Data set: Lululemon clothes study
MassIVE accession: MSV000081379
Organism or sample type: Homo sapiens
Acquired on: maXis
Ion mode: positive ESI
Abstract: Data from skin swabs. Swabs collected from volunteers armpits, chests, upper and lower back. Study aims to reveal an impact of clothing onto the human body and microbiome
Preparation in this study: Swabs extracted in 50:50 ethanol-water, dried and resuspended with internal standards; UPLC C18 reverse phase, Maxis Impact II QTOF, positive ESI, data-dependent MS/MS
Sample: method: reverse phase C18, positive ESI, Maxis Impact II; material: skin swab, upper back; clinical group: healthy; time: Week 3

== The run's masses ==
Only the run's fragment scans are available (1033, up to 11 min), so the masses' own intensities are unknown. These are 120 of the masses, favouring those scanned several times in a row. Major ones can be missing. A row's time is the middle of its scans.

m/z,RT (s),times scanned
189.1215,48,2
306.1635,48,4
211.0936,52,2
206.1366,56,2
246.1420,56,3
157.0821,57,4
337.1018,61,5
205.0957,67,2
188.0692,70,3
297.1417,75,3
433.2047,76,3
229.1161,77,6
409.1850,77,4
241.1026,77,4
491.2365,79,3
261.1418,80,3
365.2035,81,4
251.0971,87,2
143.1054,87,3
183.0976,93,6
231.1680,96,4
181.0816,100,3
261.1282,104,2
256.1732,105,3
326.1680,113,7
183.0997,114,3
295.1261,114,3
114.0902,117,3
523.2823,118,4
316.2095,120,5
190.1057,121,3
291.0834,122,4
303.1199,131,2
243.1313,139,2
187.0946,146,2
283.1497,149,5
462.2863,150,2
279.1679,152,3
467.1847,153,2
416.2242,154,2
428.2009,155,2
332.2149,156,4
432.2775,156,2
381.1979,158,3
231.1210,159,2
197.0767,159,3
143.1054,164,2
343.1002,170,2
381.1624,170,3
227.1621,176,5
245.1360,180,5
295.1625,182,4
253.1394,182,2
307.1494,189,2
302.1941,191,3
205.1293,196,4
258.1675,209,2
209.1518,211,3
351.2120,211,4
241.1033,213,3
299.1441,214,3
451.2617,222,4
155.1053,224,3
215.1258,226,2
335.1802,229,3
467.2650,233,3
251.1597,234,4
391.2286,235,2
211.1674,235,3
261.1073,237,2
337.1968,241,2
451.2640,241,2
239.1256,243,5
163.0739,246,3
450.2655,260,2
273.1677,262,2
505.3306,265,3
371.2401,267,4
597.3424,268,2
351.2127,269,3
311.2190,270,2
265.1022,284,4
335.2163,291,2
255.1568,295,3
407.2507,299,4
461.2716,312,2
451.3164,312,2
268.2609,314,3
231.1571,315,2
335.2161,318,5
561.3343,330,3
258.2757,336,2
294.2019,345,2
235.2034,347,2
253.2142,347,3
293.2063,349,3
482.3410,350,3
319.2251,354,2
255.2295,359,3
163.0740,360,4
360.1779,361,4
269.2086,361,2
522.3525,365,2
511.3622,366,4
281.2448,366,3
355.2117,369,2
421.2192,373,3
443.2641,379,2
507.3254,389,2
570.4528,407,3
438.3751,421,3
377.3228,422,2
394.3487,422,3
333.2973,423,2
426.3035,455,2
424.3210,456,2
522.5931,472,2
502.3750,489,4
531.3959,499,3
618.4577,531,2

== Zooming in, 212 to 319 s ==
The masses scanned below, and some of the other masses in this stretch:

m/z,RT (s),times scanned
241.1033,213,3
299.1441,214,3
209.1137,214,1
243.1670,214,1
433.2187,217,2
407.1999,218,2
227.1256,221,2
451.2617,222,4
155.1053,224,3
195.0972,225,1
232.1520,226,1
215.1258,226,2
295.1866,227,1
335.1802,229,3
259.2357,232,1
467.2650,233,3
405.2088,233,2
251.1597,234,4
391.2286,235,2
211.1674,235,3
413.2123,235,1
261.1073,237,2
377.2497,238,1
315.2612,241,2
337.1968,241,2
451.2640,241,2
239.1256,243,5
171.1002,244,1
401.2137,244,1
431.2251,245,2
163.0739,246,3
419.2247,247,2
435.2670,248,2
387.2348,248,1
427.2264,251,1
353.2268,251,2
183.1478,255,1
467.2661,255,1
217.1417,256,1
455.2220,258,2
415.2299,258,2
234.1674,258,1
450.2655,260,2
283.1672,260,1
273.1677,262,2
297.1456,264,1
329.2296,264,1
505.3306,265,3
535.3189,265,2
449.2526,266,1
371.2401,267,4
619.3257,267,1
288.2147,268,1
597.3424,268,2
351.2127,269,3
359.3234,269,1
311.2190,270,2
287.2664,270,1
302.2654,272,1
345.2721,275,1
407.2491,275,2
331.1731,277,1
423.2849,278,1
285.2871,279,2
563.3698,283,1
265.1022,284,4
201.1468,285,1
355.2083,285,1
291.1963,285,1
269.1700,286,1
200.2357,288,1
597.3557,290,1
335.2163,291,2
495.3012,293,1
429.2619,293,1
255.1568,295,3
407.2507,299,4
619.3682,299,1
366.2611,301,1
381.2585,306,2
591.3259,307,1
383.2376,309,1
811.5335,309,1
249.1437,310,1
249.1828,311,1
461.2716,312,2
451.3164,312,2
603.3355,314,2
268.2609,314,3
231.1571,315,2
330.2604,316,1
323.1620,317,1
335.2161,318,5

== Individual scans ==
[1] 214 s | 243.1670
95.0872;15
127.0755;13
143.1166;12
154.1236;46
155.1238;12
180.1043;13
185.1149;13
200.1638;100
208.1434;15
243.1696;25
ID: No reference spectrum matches. Formula: undetermined.

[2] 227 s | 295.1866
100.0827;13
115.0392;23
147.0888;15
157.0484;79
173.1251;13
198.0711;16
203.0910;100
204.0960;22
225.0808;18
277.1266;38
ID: Best ion formula, uncertain: C17H27O4+. This scan alone may not settle the call. Much of the strong signal is not assigned to this ion.

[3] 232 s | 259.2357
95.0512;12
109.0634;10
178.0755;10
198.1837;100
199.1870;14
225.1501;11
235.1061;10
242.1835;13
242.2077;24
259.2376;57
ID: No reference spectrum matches. Formula candidates: C14H31N2O2+ 0.27. Mass differences fit NH3 to 242.2077.

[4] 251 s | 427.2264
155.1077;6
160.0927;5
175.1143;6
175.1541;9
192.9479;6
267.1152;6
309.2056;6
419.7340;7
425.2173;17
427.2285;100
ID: The ion is C20H36NaO8+. Another ion of the same compound would help confirm this.

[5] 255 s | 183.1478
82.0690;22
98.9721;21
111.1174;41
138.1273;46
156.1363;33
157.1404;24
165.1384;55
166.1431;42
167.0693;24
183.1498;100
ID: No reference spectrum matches. Formula: undetermined. Mass differences fit H2O to 165.1384, HCN to 156.1363, CH3NO to 138.1273. Small ions: 111.1174 C8H15+.

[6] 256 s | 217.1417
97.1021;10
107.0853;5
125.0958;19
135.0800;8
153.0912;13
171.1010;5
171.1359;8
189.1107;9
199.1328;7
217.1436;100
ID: Tentatively azelaic acid monoethyl ester, CCOC(=O)CCCCCCCC(=O)O (C11H20O4, [M+H]+).
Assigned peaks:
217.1436: C11H21O4+ precursor
199.1328: C11H19O3+ (loss of H2O)
189.1107: C9H17O4+ (loss of C2H4)
171.1010: C9H15O3+ (loss of C2H6O)
153.0912: C9H13O2+
135.0800: C9H11O+
125.0958: C8H13O+ (loss of C3H8O3)
107.0853: C8H11+
97.1021: C7H13+ (loss of C4H8O4)
Structure candidates for C11H20O4 [M+H]+, most likely first:
azelaic acid monoethyl ester, CCOC(=O)CCCCCCCC(=O)O: 52%
Undecanedioic acid, O=C(O)CCCCCCCCCC(=O)O: 3%
none of these: 45%

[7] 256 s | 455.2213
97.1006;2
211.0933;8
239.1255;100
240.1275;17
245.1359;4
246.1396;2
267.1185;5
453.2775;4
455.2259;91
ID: Best ion formula, uncertain: C21H36NaO9+.
Assigned peaks:
455.2259: C21H36NaO9+ precursor
267.1185: C12H20NaO5+ (loss of C9H16O4)
211.0933: C9H16NaO4+

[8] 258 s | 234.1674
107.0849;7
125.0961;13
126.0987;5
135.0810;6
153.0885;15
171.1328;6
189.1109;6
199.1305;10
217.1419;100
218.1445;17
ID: Comes out with scan 6, and together they fit one molecule, C11H20O4, as [M+H]+ there and [M+NH4]+ here. Tentatively azelaic acid monoethyl ester, CCOC(=O)CCCCCCCC(=O)O (C11H20O4, [M+NH4]+).
Assigned peaks:
217.1419: C11H21O4+ (loss of NH3)
189.1109: C9H17O4+ (loss of C2H7N)
135.0810: C9H11O+
125.0961: C8H13O+
107.0849: C8H11+
Structure candidates for C11H20O4 [M+NH4]+, most likely first:
azelaic acid monoethyl ester, CCOC(=O)CCCCCCCC(=O)O: 61%
none of these: 39%

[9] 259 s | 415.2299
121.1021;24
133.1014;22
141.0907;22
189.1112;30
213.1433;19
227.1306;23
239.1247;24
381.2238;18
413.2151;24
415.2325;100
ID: Best ion formula, uncertain: C21H35O8+. This scan alone may not settle the call.

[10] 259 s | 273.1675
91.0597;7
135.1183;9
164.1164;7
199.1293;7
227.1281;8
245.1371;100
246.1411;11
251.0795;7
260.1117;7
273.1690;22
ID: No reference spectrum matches. Formula candidates: C15H21N4O+ 0.29. Mass differences fit C2H4 to 245.1371. Small ions: 135.1183 C10H15+.

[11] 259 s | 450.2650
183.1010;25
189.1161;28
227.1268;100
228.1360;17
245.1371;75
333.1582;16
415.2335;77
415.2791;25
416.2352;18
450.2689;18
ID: The ion is C21H40NO9+. Class: Glycerolipids. This scan alone may not settle the call.
Assigned peaks:
450.2689: C21H40NO9+ precursor
415.2335: C21H35O8+ (loss of H2O + NH3)
245.1371: C12H21O5+
227.1268: C12H19O4+
183.1010: C10H15O3+

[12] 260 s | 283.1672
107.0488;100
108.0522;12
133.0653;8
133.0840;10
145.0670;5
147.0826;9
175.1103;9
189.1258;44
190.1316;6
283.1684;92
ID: Best ion formula, uncertain: C19H23O2+.
Assigned peaks:
283.1684: C19H23O2+ precursor
189.1258: C13H17O+ (loss of C6H6O)
175.1103: C12H15O+ (loss of C7H8O)
133.0653: C9H9O+ (loss of C10H14O)
107.0488: C7H7O+ (loss of C12H16O)

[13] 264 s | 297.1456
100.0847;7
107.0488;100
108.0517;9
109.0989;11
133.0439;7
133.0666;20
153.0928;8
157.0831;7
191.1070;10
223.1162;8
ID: C19H21O3+; most likely C19H20O3 as [M+H]+. No structure assigned. This scan alone may not settle the call.
Assigned peaks:
191.1070: C12H15O2+ (loss of C7H6O)
153.0928: C9H13O2+ (loss of C10H8O)
133.0666: C9H9O+ (loss of C10H12O2)
107.0488: C7H7O+ (loss of C12H14O2)
Structure candidates for C19H20O3 [M+H]+, most likely first:
Platyphyllenone, O=C(C=CCCc1ccc(O)cc1)CCc1ccc(O)cc1: 13%
none of these: 87%

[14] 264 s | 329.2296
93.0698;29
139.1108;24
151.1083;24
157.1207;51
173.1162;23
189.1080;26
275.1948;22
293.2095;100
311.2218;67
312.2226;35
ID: Best ion formula, uncertain: C18H33O5+. This scan alone may not settle the call.

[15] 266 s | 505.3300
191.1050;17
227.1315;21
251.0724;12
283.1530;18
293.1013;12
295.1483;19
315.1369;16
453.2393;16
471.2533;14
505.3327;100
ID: Best ion formula, uncertain: C24H50NaO9+. Another ion of the same compound would help confirm this. Much of the strong signal is not assigned to this ion.

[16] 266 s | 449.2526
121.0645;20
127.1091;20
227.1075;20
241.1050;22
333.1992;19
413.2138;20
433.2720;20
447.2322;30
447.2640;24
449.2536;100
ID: Best ion formula, uncertain: C25H37O7+. This scan alone may not settle the call.

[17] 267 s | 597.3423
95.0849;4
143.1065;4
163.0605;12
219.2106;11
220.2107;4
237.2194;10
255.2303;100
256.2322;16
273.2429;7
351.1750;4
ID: Best ion formula, uncertain: C28H53O13+. This scan alone may not settle the call.
Assigned peaks:
273.2429: C16H33O3+
255.2303: C16H31O2+
237.2194: C16H29O+
219.2106: C16H27+
163.0605: C6H11O5+
143.1065: C8H15O2+
95.0849: C7H11+
Structure candidates for C28H52O13 [M+H]+, most likely first:
CC(CCCCCCCCCCCCCC(=O)O)OC1OC(CO)C(O)C(O)C1OC1OC(CO)C(O)C(O)C1O: 6%
O=C(O)CCCCCCCCCCCCCCCOC1OC(CO)C(O)C(O)C1OC1OC(CO)C(O)C(O)C1O: 4%
O=C(O)CCCCCCCCCCCCCCCOC1OC(CO)C(OC2OC(CO)C(O)C(O)C2O)C(O)C1O: 3%
CCCCCCCC(O)C(CCCCCC)C(=O)OCC1OC(OC2OC(CO)C(O)C(O)C2O)C(O)C(O)C1O: 3%
none of these: 84%

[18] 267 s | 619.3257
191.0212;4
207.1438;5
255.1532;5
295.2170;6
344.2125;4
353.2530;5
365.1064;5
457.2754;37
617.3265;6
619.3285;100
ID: Best ion formula, uncertain: C28H52NaO13+. Another ion of the same compound would help confirm this.
Assigned peaks:
457.2754: C22H42NaO8+ (loss of C6H10O5)
353.2530: C17H37O7+

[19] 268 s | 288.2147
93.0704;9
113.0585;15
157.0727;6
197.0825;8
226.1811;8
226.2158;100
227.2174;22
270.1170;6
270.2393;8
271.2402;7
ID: Best ion formula, uncertain: C15H30NO4+. This scan alone may not settle the call.
Assigned peaks:
226.2158: C14H28NO+ (loss of CH2O3)
226.1811: C13H24NO2+ (loss of C2H6O2)
113.0585: C6H9O2+ (loss of C9H21NO2)
93.0704: C7H9+

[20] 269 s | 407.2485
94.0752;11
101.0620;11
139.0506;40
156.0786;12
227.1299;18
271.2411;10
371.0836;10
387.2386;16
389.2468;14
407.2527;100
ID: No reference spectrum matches. Formula: undetermined.

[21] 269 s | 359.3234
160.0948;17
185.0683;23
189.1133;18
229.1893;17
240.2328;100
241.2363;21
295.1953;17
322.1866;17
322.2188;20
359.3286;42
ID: The ion is C20H43N2O3+. This scan alone may not settle the call. Much of the strong signal is not assigned to this ion.

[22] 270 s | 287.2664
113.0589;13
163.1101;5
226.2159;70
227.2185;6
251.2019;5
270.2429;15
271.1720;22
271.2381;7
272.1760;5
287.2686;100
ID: Best ion formula, uncertain: C16H35N2O2+. This scan alone may not settle the call.
Assigned peaks:
287.2686: C16H35N2O2+ precursor
271.2381: C15H31N2O2+ (loss of CH4)
270.2429: C16H32NO2+ (loss of NH3)
226.2159: C14H28NO+ (loss of C2H7NO)
113.0589: C6H9O2+
Structure candidates for C16H34N2O2 [M+H]+, most likely first:
N-[2-(2-hydroxyethylamino)ethyl]dodecanamide, CCCCCCCCCCCC(=O)NCCNCCO: 9%
N-[2-(2-aminoethoxy)ethyl]dodecanamide, CCCCCCCCCCCC(=O)NCCOCCN: 3%
CCCCN(CCO)C(=O)CCC(CCN)C(C)(C)C: 3%
none of these: 85%

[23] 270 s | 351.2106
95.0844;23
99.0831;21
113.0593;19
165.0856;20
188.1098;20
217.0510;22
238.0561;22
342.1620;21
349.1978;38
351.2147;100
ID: Best ion formula, uncertain: C18H32NaO5+. Another ion of the same compound would help confirm this. Much of the strong signal is not assigned to this ion.

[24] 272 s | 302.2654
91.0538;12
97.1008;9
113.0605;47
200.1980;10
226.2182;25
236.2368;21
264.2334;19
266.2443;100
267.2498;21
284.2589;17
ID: Best ion formula, uncertain: C17H36NO3+. This scan alone may not settle the call.

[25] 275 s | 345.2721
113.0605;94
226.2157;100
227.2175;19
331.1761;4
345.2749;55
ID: Best ion formula, uncertain: C18H37N2O4+. This scan alone may not settle the call.
Assigned peaks:
345.2749: C18H37N2O4+ precursor
226.2157: C14H28NO+ (loss of C4H9NO3)
113.0605: C6H9O2+
Structure candidates for C18H36N2O4 [M+H]+, most likely first:
CCCCCCCCCCCC(=O)NCCN(CCO)CC(=O)O: 32%
none of these: 68%

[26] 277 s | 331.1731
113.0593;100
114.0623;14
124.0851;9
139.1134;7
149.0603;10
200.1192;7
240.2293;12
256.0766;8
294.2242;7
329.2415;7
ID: Best ion formula, uncertain: C16H27O7+.
Assigned peaks:
149.0603: C9H9O2+
139.1134: C9H15O+ (loss of C7H12O6)
113.0593: C6H9O2+
Structure candidates for C16H26O7 [M+H]+, most likely first:
Tetraethylene glycol dimethacrylate, C=C(C)C(=O)OCCOCCOCCOCCOC(=O)C(=C)C: 44%
none of these: 56%

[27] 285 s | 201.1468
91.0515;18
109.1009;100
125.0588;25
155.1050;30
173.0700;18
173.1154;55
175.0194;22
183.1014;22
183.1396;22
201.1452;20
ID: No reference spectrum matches. Formula candidates: C11H21O3+ 0.77. Top candidate: [M+H]+ of C11H20O3. Under C11H21O3+: assigned ions: 183.1396 C11H19O2+, 173.1154 C9H17O3+, 155.1050 C9H15O2+, 109.1009 C8H13+. Mass differences fit C2H4 to 173.1154, C2H6O to 155.1050.

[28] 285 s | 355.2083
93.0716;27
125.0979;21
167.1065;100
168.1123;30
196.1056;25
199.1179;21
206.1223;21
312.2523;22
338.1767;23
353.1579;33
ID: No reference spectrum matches. Formula: undetermined. Small ions: 125.0979 C8H13O+, 93.0716 C7H9+.

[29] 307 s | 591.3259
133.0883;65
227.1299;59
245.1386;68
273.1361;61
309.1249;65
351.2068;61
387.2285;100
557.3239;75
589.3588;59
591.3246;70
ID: Best ion formula, uncertain: C29H49O12+. What was isolated is the M+2 isotope of that ion.

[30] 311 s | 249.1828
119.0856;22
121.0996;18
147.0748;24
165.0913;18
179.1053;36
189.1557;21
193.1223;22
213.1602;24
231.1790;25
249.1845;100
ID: Best ion formula, uncertain: C16H25O2+.

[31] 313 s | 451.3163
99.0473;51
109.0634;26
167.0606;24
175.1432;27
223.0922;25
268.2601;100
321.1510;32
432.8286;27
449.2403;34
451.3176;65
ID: Best ion formula, uncertain: C22H47N2O5S+. This scan alone may not settle the call.

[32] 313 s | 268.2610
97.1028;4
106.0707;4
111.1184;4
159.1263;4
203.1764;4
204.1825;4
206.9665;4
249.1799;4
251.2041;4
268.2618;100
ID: Best ion formula, uncertain: C17H34NO+. This scan alone may not settle the call.

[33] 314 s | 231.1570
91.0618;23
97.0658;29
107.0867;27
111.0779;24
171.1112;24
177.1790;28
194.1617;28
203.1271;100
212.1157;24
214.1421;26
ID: The ion is C12H23O4+. This scan alone may not settle the call. Much of the strong signal is not assigned to this ion.

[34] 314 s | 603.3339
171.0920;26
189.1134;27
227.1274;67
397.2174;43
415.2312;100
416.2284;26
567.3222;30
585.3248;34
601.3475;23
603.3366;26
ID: Best ion formula, uncertain: C30H51O12+.
Assigned peaks:
603.3366: C30H51O12+ precursor
585.3248: C30H49O11+ (loss of H2O)
567.3222: C30H47O10+ (loss of 2 H2O)
415.2312: C21H35O8+ (loss of C9H16O4)
227.1274: C12H19O4+
189.1134: C9H17O4+

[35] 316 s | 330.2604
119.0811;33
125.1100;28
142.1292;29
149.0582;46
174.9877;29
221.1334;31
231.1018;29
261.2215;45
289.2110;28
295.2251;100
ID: Best ion formula, uncertain: C18H36NO4+. This scan alone may not settle the call. Much of the strong signal is not assigned to this ion.

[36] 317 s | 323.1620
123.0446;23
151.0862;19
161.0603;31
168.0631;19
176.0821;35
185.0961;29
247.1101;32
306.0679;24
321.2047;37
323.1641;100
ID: Best ion formula, uncertain: C21H23O3+. The call may need more than this one scan.

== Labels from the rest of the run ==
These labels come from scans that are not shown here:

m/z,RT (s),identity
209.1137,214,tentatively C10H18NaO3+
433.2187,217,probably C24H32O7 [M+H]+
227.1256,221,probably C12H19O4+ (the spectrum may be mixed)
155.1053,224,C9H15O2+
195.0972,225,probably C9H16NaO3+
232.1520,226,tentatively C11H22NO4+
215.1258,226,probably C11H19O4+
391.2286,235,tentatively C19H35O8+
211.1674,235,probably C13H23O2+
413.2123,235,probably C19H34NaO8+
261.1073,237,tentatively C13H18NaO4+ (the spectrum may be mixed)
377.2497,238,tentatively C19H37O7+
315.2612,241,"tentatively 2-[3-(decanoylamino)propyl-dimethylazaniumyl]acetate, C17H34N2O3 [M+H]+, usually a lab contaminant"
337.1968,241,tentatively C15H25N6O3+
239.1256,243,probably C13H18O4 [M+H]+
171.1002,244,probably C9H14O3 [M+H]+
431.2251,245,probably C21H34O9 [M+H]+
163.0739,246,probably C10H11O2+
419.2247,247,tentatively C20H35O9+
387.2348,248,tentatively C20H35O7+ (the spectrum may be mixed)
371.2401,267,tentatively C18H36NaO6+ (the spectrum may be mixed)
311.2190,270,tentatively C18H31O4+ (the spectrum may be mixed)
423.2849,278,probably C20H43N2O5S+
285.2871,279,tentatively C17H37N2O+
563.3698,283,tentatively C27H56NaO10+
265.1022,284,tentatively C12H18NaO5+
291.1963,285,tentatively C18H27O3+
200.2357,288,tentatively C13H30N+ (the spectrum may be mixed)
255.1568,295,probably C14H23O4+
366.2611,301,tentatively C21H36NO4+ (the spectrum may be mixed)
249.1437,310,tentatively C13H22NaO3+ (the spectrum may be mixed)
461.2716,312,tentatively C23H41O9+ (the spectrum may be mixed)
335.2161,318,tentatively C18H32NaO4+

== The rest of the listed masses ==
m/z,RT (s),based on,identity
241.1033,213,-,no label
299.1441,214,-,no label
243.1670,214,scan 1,no label
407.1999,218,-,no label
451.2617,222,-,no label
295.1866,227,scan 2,tentatively C17H27O4+ (the spectrum may be mixed)
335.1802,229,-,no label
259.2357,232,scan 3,no label
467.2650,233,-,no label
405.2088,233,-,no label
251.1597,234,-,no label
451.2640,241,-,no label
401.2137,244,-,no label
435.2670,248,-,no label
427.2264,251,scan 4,probably C20H36NaO8+
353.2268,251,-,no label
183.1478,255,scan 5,no label
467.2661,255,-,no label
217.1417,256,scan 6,"tentatively azelaic acid monoethyl ester, C11H20O4 [M+H]+"
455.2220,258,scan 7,tentatively C21H36NaO9+
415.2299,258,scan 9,tentatively C21H35O8+
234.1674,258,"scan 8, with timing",probably [M+NH4]+ of the molecule that gives 217.1417 (tentatively azelaic acid monoethyl ester)
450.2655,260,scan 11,probably C21H40NO9+
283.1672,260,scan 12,tentatively C19H23O2+
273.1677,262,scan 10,no label
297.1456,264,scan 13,probably C19H20O3 [M+H]+
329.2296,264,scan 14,tentatively C18H33O5+
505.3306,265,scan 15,tentatively C24H50NaO9+ (the spectrum may be mixed)
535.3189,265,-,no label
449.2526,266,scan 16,tentatively C25H37O7+
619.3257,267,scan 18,tentatively C28H52NaO13+
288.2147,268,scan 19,tentatively C15H30NO4+
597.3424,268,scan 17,tentatively C28H53O13+
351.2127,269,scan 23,tentatively C18H32NaO5+ (the spectrum may be mixed)
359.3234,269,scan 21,probably C20H43N2O3+ (the spectrum may be mixed)
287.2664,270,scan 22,tentatively C16H35N2O2+
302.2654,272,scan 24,tentatively C17H36NO3+
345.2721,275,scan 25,tentatively C18H37N2O4+
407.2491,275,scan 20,no label
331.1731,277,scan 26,tentatively C16H27O7+
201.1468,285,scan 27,no label
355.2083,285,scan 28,no label
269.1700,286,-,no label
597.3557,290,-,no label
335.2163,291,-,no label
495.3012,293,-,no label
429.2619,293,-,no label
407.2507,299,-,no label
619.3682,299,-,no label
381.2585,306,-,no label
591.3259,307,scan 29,perhaps an isotope peak of C29H49O12+
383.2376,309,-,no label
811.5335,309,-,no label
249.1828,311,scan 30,tentatively C16H25O2+
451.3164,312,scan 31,tentatively C22H47N2O5S+
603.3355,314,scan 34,tentatively C30H51O12+
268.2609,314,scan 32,tentatively C17H34NO+
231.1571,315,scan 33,probably C12H23O4+ (the spectrum may be mixed)
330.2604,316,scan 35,tentatively C18H36NO4+ (the spectrum may be mixed)
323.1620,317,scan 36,tentatively C21H23O3+

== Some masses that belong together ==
- At 256 s, 2 masses probably come from one molecule, tentatively azelaic acid monoethyl ester (C11H20O4): 217.1417 [M+H]+ and 234.1674 [M+NH4]+.